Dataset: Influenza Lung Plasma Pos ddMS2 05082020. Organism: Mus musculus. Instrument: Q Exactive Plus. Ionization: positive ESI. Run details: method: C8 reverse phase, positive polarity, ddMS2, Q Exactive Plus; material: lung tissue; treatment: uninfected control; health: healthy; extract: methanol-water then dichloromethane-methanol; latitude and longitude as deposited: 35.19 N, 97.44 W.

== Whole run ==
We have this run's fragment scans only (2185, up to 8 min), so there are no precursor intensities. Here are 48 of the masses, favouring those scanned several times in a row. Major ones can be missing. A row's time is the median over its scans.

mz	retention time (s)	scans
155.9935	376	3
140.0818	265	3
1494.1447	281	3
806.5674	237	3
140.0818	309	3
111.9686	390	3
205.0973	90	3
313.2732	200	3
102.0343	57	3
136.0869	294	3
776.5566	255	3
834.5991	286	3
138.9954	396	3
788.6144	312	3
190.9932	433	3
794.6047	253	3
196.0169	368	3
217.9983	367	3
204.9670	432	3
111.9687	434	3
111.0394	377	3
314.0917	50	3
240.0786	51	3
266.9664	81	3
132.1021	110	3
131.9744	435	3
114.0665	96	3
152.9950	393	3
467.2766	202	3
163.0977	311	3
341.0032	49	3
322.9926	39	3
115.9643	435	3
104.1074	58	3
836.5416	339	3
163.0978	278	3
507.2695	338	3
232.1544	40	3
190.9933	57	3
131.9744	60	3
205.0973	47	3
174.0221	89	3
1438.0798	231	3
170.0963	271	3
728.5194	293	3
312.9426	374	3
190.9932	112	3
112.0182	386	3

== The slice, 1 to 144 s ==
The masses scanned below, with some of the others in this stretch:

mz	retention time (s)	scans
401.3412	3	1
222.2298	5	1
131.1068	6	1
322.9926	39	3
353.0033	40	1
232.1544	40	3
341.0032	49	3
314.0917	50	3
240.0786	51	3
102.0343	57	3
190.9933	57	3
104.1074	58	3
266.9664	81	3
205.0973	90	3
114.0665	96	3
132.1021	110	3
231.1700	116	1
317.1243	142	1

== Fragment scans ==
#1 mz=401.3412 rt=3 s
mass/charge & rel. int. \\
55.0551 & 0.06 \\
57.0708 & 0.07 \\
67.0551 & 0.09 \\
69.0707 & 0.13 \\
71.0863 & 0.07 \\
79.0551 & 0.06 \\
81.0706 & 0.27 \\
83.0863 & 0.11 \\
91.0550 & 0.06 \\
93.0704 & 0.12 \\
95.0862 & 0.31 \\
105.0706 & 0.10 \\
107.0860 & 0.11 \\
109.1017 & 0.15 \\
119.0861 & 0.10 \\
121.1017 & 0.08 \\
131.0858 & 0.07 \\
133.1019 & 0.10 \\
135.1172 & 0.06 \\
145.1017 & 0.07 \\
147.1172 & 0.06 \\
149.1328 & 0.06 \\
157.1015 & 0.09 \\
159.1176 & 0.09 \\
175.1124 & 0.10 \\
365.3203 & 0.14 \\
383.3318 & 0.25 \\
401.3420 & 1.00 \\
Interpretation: [M+H]+ of C27H44O2; a weak lead is 7-Oxocholesterol, CC(C)CCCC(C)C1CCC2C3C(=O)C=C4CC(O)CCC4(C)C3CCC12C or something close to it. (p = 0.61).
Assigned peaks: 55.0551: C4H7+; 57.0708: C4H9+; 67.0551: C5H7+; 69.0707: C5H9+; 71.0863: C5H11+; 79.0551: C6H7+; 81.0706: C6H9+; 83.0863: C6H11+; 91.0550: C7H7+; 93.0704: C7H9+; 95.0862: C7H11+; 105.0706: C8H9+; 107.0860: C8H11+; 109.1017: C8H13+; 119.0861: C9H11+; 121.1017: C9H13+; 131.0858: C10H11+; 133.1019: C10H13+; 135.1172: C10H15+; 145.1017: C11H13+; 147.1172: C11H15+; 149.1328: C11H17+; 157.1015: C12H13+; 159.1176: C12H15+; 175.1124: C12H15O+; 383.3318: C27H43O+ (loss of H2O); 401.3420: precursor

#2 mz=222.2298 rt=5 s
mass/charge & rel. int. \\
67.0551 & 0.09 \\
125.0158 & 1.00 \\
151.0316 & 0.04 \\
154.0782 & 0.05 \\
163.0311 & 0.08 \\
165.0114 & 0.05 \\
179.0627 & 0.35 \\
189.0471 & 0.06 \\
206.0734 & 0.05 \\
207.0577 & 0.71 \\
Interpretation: Tentative composition C16H29+. What was isolated is the M+1 isotope of that ion.

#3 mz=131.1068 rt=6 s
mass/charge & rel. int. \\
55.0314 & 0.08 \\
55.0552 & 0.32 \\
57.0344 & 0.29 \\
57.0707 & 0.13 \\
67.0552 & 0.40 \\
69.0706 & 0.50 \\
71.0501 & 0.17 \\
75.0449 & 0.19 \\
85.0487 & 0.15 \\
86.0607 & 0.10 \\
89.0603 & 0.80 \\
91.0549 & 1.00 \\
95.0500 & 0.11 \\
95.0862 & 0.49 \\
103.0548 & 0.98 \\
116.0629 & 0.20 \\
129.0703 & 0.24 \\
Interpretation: C7H15O2+; most likely C7H14O2 as [M+H]+. No structure assigned. (p = 0.97).
Assigned peaks: 55.0552: C4H7+ (loss of C3H8O2); 57.0344: C3H5O+ (loss of C4H10O); 57.0707: C4H9+ (loss of C3H6O2); 67.0552: C5H7+; 69.0706: C5H9+ (loss of C2H6O2); 71.0501: C4H7O+ (loss of C3H8O); 75.0449: C3H7O2+ (loss of C4H8); 95.0862: C7H11+ (loss of 2 H2O)
Ranked candidates for C7H14O2 [M+H]+: Heptanoate, CCCCCCC(=O)O: 0.45; not listed: 0.55

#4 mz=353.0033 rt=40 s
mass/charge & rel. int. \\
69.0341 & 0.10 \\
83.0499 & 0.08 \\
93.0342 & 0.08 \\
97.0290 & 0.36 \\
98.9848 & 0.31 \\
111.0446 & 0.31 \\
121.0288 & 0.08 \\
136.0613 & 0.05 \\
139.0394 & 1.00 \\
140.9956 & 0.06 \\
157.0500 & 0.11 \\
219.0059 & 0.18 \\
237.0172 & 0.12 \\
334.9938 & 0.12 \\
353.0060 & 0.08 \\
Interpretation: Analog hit: Fosfructose | O=P(O)(O)OCC1OC(O)(COP(=O)(O)O)C(O)C1O | [M+H]+ | delta +12.0000 | +C. So [M+H]+ of C7H14O12P2. The link is tentative.
Assigned peaks: 69.0341: C4H5O+; 83.0499: C5H7O+; 93.0342: C6H5O+; 97.0290: C5H5O2+; 98.9848: H4O4P+; 111.0446: C6H7O2+; 121.0288: C7H5O2+; 139.0394: C7H7O3+; 140.9956: C2H6O5P+; 334.9938: C7H13O11P2+ (loss of H2O); 353.0060: precursor

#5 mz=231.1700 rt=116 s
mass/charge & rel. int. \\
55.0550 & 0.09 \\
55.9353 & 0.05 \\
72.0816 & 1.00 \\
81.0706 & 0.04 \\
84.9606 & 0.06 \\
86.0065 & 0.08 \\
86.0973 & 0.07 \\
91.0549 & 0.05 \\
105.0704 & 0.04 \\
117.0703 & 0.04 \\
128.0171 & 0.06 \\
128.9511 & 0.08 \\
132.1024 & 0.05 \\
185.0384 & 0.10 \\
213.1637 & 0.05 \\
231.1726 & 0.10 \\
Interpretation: C11H23N2O3+; most likely C11H22N2O3 as [M+H]+. No structure assigned. (p = 0.99).
Assigned peaks: 55.0550: C4H7+ (loss of C7H16N2O3); 72.0816: C4H10N+ (loss of C7H13NO3); 81.0706: C6H9+ (loss of C5H14N2O3); 86.0973: C5H12N+ (loss of C6H11NO3); 91.0549: C7H7+; 105.0704: C8H9+; 117.0703: C9H9+; 132.1024: C6H14NO2+ (loss of C5H9NO); 231.1726: precursor
Ranked candidates for C11H22N2O3 [M+H]+: ValylIsoleucine, CCC(C)C(NC(=O)C(N)C(C)C)C(=O)O: 0.07; Valylleucine, CC(C)CC(NC(=O)C(N)C(C)C)C(=O)O: 0.05; not listed: 0.88

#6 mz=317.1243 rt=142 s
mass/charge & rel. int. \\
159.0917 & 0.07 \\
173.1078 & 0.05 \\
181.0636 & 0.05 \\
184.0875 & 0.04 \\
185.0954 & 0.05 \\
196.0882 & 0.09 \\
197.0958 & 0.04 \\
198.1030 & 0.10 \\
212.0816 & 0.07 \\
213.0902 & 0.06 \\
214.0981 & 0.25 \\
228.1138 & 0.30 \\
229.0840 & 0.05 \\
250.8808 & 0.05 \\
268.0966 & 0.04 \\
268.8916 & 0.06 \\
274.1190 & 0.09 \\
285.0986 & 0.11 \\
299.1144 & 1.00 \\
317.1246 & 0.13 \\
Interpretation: C15H17N4O4+; most likely C15H16N4O4 as [M+H]+. No structure assigned. (p = 0.94). Class: Pteridines and derivatives.
Assigned peaks: 159.0917: C10H11N2+ (loss of C5H6N2O4); 173.1078: C11H13N2+ (loss of C4H4N2O4); 184.0875: C11H10N3+ (loss of C4H7NO4); 196.0882: C12H10N3+ (loss of C3H7NO4); 198.1030: C12H12N3+ (loss of C3H5NO4); 214.0981: C12H12N3O+ (loss of C3H5NO3); 228.1138: C13H14N3O+ (loss of C2H3NO3); 274.1190: C14H16N3O3+ (loss of HNCO); 285.0986: C14H13N4O3+ (loss of CH4O); 299.1144: C15H15N4O3+ (loss of H2O); 317.1246: precursor

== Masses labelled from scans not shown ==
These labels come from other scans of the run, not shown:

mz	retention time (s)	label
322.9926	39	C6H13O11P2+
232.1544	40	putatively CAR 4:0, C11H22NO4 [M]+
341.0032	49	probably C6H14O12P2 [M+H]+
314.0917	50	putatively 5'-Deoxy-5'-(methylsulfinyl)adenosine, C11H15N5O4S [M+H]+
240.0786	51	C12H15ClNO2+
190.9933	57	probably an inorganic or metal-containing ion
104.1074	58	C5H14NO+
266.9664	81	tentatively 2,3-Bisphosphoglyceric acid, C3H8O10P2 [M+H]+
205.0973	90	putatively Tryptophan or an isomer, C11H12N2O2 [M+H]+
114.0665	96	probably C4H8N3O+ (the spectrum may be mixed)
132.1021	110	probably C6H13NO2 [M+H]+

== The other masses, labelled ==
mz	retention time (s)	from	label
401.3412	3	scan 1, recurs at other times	tentatively 7-Oxocholesterol or an isomer, C27H44O2 [M+H]+ (perhaps background, or a peak's tail)
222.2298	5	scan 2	perhaps an isotope peak of C16H29+
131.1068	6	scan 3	probably C7H14O2 [M+H]+
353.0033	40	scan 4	probably C7H14O12P2 [M+H]+
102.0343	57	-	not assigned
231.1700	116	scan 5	probably C11H22N2O3 [M+H]+
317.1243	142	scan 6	probably C15H16N4O4 [M+H]+